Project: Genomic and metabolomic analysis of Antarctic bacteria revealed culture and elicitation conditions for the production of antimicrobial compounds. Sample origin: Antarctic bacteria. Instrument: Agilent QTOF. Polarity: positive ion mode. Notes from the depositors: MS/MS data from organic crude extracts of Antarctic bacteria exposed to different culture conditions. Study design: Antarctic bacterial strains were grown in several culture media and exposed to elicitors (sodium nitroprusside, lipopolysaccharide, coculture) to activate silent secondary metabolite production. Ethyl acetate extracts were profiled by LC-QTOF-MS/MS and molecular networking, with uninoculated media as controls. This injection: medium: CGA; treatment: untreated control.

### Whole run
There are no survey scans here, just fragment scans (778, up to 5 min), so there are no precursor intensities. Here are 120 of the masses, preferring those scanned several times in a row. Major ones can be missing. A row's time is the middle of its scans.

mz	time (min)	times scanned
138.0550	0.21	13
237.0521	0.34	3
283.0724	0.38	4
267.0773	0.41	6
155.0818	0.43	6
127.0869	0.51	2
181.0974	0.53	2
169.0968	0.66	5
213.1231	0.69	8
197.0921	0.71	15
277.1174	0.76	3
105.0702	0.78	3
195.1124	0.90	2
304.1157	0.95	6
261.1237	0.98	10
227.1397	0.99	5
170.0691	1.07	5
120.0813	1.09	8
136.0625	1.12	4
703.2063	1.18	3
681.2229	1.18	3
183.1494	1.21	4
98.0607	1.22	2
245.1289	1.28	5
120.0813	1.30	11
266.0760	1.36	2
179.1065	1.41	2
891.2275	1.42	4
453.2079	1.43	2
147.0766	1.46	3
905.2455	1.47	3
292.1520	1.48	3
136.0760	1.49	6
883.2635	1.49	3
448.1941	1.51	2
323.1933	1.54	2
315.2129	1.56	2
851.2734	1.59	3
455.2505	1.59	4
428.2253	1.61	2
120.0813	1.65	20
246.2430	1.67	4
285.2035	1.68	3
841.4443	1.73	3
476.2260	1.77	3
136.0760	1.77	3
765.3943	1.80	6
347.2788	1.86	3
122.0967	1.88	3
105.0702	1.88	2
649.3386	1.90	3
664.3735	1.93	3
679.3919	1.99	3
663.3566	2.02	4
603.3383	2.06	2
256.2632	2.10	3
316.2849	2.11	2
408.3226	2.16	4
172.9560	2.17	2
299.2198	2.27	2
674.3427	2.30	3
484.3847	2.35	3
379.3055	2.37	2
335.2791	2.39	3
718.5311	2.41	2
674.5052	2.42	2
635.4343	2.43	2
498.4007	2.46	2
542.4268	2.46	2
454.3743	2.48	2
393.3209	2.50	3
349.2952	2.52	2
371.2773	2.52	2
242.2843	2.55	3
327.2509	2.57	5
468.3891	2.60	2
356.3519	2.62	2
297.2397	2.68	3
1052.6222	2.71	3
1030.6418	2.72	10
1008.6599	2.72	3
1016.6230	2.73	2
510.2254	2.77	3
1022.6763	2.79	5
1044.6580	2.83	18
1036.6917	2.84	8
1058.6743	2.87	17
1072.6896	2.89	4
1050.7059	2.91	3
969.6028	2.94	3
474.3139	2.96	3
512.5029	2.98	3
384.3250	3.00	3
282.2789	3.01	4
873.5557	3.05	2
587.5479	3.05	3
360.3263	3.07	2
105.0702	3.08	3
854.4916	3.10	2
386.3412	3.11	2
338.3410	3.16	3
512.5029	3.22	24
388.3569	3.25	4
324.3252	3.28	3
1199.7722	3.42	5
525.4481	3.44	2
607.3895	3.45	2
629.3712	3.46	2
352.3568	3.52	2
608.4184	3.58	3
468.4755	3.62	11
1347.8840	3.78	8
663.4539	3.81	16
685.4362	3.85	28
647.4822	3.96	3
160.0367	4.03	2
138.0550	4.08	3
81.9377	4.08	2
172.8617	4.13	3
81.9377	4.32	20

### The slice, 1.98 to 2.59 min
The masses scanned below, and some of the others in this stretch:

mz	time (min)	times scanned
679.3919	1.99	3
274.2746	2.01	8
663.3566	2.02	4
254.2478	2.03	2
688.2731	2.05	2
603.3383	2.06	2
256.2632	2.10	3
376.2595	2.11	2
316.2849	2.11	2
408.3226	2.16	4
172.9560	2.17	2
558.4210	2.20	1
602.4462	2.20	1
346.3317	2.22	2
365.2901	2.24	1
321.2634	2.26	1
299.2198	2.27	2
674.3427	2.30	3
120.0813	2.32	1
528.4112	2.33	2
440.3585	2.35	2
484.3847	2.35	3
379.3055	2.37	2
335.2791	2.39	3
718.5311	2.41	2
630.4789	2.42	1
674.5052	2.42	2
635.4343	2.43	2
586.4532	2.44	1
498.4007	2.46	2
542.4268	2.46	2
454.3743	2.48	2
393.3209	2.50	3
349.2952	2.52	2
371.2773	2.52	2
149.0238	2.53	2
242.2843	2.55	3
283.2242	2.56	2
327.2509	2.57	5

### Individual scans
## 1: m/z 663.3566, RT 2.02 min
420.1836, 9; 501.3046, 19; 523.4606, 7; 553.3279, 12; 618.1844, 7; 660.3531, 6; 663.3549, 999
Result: Tentative composition C31H52N4NaO10+. This ion alone may not settle the call. Estimated probability 0.63.

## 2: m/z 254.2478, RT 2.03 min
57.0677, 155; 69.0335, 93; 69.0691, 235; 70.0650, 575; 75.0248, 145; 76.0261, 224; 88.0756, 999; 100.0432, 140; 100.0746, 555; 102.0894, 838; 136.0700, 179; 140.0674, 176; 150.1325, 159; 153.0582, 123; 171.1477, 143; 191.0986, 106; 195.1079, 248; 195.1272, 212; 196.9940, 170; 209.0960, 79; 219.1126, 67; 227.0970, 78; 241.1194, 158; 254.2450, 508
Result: Ion C16H32NO+, likely [M+H]+ of C16H31NO; structure open. Estimated probability 0.86.
Peak formulas, by exact mass: 69.0335 C4H5O+ loss of C12H27N | 69.0691 C5H9+ loss of C11H23NO | 70.0650 C4H8N+ loss of C12H24O | 88.0756 C4H10NO+ loss of C12H22 | 100.0746 C5H10NO+ loss of C11H22 | 102.0894 C5H12NO+ loss of C11H20 | 254.2450 precursor

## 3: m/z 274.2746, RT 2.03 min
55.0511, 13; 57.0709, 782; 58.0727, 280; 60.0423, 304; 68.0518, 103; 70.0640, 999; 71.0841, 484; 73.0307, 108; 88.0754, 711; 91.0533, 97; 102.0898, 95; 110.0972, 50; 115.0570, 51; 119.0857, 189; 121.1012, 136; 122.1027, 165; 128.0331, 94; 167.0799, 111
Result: Ion formula C16H36NO2+; adduct and structure open. Estimated probability 0.99.
Peak formulas, by exact mass: 57.0709 C4H9+ | 70.0640 C4H8N+ | 71.0841 C5H11+ | 88.0754 C4H10NO+ loss of C12H26O | 102.0898 C5H12NO+ loss of C11H24O | 110.0972 C7H12N+ | 121.1012 C9H13+
Possible structures (probability): Lauryldiethanolamine, CCCCCCCCCCCCN(CCO)CCO as [M+H]+, p=32% | 2-[2-ethyldecyl(2-hydroxyethyl)amino]ethanol, CCCCCCCCC(CC)CN(CCO)CCO as [M+H]+, p=5% | Palmitic acid, CCCCCCCCCCCCCCCC(=O)O as [M+NH4]+, p=4% | none of these, p=59%

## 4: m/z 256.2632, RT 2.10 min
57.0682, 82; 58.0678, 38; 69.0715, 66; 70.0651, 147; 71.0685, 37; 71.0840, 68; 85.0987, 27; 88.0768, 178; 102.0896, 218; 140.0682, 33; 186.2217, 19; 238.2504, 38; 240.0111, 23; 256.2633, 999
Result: Ion formula C16H34NO+; adduct and structure open. Estimated probability 1.00.
Peak formulas, by exact mass: 57.0682 C4H9+ loss of C12H25NO | 70.0651 C4H8N+ loss of C12H26O | 71.0840 C5H11+ loss of C11H23NO | 88.0768 C4H10NO+ loss of C12H24 | 102.0896 C5H12NO+ loss of C11H22 | 186.2217 C12H28N+ loss of C4H6O | 238.2504 C16H32N+ loss of H2O | 256.2633 precursor

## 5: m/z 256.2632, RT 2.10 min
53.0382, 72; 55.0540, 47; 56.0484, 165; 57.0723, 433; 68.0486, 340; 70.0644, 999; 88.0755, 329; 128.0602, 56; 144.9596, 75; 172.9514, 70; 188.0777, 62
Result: Ion formula C16H34NO+; adduct and structure open. Estimated probability 1.00.
Peak formulas, by exact mass: 53.0382 C4H5+ | 55.0540 C4H7+ | 56.0484 C3H6N+ | 68.0486 C4H6N+ | 70.0644 C4H8N+ loss of C12H26O | 88.0755 C4H10NO+ loss of C12H24

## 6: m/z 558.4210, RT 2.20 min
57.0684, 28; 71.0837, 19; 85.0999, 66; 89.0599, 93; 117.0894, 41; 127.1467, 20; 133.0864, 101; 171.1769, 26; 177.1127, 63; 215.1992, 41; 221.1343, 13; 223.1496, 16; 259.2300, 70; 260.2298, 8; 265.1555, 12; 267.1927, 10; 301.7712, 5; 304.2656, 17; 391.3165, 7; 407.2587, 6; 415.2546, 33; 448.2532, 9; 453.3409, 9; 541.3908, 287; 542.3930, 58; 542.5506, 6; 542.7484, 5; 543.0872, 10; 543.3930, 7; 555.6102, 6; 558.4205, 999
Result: Ion formula C27H60NO10+; adduct and structure open. Estimated probability 0.99. Class: Organooxygen compounds.
Peak formulas, by exact mass: 57.0684 C4H9+ | 71.0837 C5H11+ | 85.0999 C6H13+ | 89.0599 C4H9O2+ | 117.0894 C6H13O2+ | 127.1467 C9H19+ | 133.0864 C6H13O3+ | 177.1127 C8H17O4+ | 215.1992 C13H27O2+ | 223.1496 C17H19+ | 265.1555 C19H21O+ | 304.2656 C20H34NO+ | 415.2546 C18H39O10+ loss of C9H21N | 541.3908 C27H57O10+ loss of NH3 | 558.4205 precursor

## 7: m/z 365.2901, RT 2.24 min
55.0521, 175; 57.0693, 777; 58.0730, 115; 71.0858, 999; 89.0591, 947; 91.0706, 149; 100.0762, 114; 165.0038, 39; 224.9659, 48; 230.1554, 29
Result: Ion C19H41O6+, likely [M+H]+ of C19H40O6; structure open. Estimated probability 0.94. Class: Organooxygen compounds.
Peak formulas, by exact mass: 57.0693 C4H9+ | 71.0858 C5H11+ | 89.0591 C4H9O2+
Possible structures for C19H40O6 [M+H]+ (probability): 3,6,9,12,15-Pentaoxatetracosan-1-ol, CCCCCCCCCOCCOCCOCCOCCOCCO, p=35% | CCCCC(CC)CCOCCOCCOCCOCCOCCO, p=7% | CCCCCC(C)CCOCCOCCOCCOCCOCCO, p=5% | CCCCCCC(C)COCCOCCOCCOCCOCCO, p=3% | none of these, p=50%

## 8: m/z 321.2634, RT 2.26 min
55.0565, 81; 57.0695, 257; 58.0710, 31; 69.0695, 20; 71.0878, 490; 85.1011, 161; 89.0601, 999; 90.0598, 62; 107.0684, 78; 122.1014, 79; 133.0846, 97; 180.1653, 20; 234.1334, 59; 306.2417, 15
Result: Ion C17H37O5+, likely [M+H]+ of C17H36O5; structure open. Estimated probability 0.96. Class: Organooxygen compounds.
Peak formulas, by exact mass: 57.0695 C4H9+ | 85.1011 C6H13+ | 107.0684 C4H11O3+

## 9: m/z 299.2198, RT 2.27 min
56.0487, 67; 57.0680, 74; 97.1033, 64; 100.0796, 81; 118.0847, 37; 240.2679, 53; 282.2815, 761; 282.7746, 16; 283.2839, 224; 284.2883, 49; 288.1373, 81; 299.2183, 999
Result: Tentative composition C17H31O4+. This ion alone may not settle the call.

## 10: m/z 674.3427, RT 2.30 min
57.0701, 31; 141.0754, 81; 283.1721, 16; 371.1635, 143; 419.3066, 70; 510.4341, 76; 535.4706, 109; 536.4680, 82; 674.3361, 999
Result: Fragments with one fitting formula: 141.0754 C5H9N4O+, 57.0701 C4H9+.

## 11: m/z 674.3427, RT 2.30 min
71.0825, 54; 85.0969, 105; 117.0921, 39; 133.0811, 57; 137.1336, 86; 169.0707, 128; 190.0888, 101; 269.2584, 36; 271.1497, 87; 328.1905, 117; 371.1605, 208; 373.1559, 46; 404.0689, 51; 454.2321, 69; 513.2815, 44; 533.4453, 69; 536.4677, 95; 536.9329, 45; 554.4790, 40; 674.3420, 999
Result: Fragments with one fitting formula: 137.1336 C10H17+, 117.0921 C6H13O2+.

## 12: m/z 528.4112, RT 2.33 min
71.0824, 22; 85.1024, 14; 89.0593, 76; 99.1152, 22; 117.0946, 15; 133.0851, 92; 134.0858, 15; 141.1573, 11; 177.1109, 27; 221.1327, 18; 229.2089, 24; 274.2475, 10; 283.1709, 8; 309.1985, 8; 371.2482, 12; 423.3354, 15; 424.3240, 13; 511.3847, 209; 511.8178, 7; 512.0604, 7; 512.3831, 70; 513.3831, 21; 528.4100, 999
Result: Ion C26H58NO9+, likely [M+NH4]+ of C26H54O9; structure open. Estimated probability 0.95. Class: Organooxygen compounds.
Peak formulas, by exact mass: 85.1024 C6H13+ | 89.0593 C4H9O2+ | 99.1152 C7H15+ | 133.0851 C6H13O3+ | 177.1109 C8H17O4+ | 221.1327 C17H17+ | 424.3240 C21H46NO7+ loss of C5H12O2 | 511.3847 C26H55O9+ loss of NH3 | 528.4100 precursor
Possible structures for C26H54O9 [M+NH4]+ (probability): CCCCCCCCCCOCCOCCOCCOCCOCCOCCOCCOCCO, p=48% | CC(C)CCCCCCCOCCOCCOCCOCCOCCOCCOCCOCCO, p=5% | CCCCCC(CCC)COCCOCCOCCOCCOCCOCCOCCOCCO, p=4% | none of these, p=43%

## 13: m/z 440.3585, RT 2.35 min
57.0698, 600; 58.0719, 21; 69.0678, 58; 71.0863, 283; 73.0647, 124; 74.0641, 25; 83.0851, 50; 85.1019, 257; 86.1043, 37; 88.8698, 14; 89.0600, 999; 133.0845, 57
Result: Tentatively CCCCCCCCCCOCCOCCOCCOCCOCCOCCO or a related isomer (C22H46O7, [M+NH4]+). Estimated probability 0.53. Class: Organooxygen compounds.
Peak formulas, by exact mass: 57.0698 C4H9+ | 71.0863 C5H11+ | 73.0647 C4H9O+ | 83.0851 C6H11+ | 85.1019 C6H13+ | 89.0600 C4H9O2+ | 133.0845 C6H13O3+

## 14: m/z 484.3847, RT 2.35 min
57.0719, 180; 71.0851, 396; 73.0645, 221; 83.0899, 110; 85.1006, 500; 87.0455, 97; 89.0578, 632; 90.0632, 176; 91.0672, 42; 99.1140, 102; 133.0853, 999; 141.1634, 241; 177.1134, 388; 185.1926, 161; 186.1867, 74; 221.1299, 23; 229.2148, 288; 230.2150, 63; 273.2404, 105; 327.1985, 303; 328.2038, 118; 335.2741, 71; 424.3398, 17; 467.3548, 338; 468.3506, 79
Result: Ion formula C24H54NO8+; adduct and structure open. Estimated probability 1.00.
Peak formulas, by exact mass: 71.0851 C5H11+ | 73.0645 C4H9O+ | 85.1006 C6H13+ | 89.0578 C4H9O2+ | 133.0853 C6H13O3+ | 141.1634 C10H21+ | 229.2148 C14H29O2+ | 327.1985 C14H31O8+ loss of C10H23N | 467.3548 C24H51O8+ loss of NH3 | 468.3506 C23H50NO8+ loss of CH4

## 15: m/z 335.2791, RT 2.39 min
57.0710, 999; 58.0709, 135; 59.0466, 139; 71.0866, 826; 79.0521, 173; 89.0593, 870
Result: Ion C18H39O5+, likely [M+H]+ of C18H38O5; structure open. Estimated probability 0.96. Class: Organooxygen compounds.
Peak formulas, by exact mass: 57.0710 C4H9+ | 71.0866 C5H11+
Possible structures for C18H38O5 [M+H]+ (probability): CCCCCCCCOCC(C)OCC(C)OCCOCCO (in silico), p=6% | 2-[2-[2-(2-decoxyethoxy)ethoxy]ethoxy]ethanol, CCCCCCCCCCOCCOCCOCCOCCO, p=6% | CCCCC(CC)COCC(C)OCC(C)OCCOCCO (in silico), p=5% | none of these, p=83%

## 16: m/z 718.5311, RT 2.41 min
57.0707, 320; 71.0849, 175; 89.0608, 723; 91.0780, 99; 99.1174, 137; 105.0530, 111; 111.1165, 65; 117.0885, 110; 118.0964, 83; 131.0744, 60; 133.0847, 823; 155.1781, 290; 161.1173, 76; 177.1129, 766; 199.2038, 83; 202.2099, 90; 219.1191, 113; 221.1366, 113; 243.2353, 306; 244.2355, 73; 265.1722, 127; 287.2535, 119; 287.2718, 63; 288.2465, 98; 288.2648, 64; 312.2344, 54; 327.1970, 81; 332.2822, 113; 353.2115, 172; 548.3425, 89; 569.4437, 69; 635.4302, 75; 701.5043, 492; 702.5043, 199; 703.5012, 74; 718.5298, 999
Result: Ion formula C35H76NO13+; adduct and structure open. Estimated probability 0.97. Class: Organooxygen compounds.
Peak formulas, by exact mass: 57.0707 C4H9+ | 71.0849 C5H11+ | 89.0608 C4H9O2+ | 99.1174 C7H15+ | 105.0530 C4H9O3+ | 111.1165 C8H15+ | 133.0847 C6H13O3+ | 155.1781 C11H23+ | 161.1173 C8H17O3+ | 177.1129 C8H17O4+ | 199.2038 C13H27O+ | 221.1366 C10H21O5+ | 287.2718 C21H35+ | 353.2115 C23H29O3+ | 569.4437 C33H61O7+ | 701.5043 C35H73O13+ loss of NH3 | 702.5043 C34H72NO13+ loss of CH4 | 718.5298 precursor

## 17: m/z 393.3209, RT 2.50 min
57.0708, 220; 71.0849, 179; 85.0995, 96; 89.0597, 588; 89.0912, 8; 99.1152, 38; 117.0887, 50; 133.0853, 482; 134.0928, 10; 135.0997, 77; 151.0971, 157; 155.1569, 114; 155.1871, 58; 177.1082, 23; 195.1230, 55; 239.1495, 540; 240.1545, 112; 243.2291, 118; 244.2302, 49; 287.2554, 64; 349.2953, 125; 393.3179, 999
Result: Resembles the [M+H]+ spectrum of Laureth-5 (CCCCCCCCCCCCOCCOCCOCCOCCOCCO, m/z 407.3367); the precursor differs by -CH2. Formula C21H44O6, [M+H]+. The link is tentative.
Peak formulas, by exact mass: 57.0708 C4H9+ | 71.0849 C5H11+ | 85.0995 C6H13+ | 99.1152 C7H15+ | 151.0971 C6H15O4+ | 195.1230 C8H19O5+ loss of C13H26O | 239.1495 C10H23O6+ loss of C11H22 | 393.3179 precursor

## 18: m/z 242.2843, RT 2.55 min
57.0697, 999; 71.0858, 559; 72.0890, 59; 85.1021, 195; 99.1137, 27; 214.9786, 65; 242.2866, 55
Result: Ion formula C16H36N+; adduct and structure open. Estimated probability 1.00. Class: Organonitrogen compounds.
Peak formulas, by exact mass: 57.0697 C4H9+ loss of C12H27N | 71.0858 C5H11+ loss of C11H25N | 85.1021 C6H13+ loss of C10H23N

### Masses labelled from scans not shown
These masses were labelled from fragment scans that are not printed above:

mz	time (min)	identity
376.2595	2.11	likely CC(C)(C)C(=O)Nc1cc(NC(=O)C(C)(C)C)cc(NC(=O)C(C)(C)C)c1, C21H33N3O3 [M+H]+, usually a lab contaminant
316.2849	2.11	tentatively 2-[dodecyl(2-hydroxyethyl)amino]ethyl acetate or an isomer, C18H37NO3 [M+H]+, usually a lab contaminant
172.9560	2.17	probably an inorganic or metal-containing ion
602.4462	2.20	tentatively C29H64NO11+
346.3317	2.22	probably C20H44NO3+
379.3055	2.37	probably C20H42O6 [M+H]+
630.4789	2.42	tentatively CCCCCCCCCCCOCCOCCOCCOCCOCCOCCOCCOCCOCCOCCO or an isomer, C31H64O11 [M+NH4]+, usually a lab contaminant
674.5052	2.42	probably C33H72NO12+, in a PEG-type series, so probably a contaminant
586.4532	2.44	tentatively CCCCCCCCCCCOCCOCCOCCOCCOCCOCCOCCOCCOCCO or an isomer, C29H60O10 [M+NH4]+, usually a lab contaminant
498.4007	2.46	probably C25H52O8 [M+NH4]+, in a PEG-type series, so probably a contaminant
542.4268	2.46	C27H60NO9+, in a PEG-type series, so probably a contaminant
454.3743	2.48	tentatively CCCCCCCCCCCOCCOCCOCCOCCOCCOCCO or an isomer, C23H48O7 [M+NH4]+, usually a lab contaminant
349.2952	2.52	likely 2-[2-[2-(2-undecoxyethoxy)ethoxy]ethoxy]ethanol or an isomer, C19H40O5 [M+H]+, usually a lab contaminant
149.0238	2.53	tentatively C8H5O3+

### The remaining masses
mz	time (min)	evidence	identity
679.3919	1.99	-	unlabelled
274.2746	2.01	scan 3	C16H36NO2+
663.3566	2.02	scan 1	tentatively C31H52N4NaO10+
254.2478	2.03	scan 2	probably C16H31NO [M+H]+
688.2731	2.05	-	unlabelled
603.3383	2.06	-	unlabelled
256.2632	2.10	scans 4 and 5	C16H34NO+
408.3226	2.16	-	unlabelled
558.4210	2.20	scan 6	C27H60NO10+
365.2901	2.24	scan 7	probably C19H40O6 [M+H]+
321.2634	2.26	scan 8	probably C17H36O5 [M+H]+
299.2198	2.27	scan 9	tentatively C17H31O4+
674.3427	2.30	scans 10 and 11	unlabelled
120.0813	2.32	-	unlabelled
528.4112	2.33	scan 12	probably C26H54O9 [M+NH4]+, in a PEG-type series, so probably a contaminant
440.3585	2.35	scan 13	tentatively CCCCCCCCCCOCCOCCOCCOCCOCCOCCO or an isomer, C22H46O7 [M+NH4]+, usually a lab contaminant
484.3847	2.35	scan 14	C24H54NO8+, in a PEG-type series, so probably a contaminant
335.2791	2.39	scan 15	probably C18H38O5 [M+H]+
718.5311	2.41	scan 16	C35H76NO13+, in a PEG-type series, so probably a contaminant
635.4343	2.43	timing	probably [M+Na]+ of the molecule that gives 630.4789 (tentatively CCCCCCCCCCCOCCOCCOCCOCCOCCOCCOCCOCCOCCOCCO or an isomer), usually a lab contaminant
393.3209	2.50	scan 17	probably C21H44O6 [M+H]+
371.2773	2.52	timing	probably [M+Na]+ of the molecule that gives 349.2952 (C19H40O5), usually a lab contaminant
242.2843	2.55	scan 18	C16H36N+
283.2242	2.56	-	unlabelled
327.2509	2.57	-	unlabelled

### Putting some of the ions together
- At 2.42 min, 2 masses probably come from one molecule, tentatively CCCCCCCCCCCOCCOCCOCCOCCOCCOCCOCCOCCOCCOCCO or an isomer (C31H64O11), usually a lab contaminant: 630.4789 [M+NH4]+ and 635.4343 [M+Na]+.
- At 2.52 min, 2 masses probably come from one molecule, likely 2-[2-[2-(2-undecoxyethoxy)ethoxy]ethoxy]ethanol or an isomer (C19H40O5), usually a lab contaminant: 349.2952 [M+H]+ and 371.2773 [M+Na]+.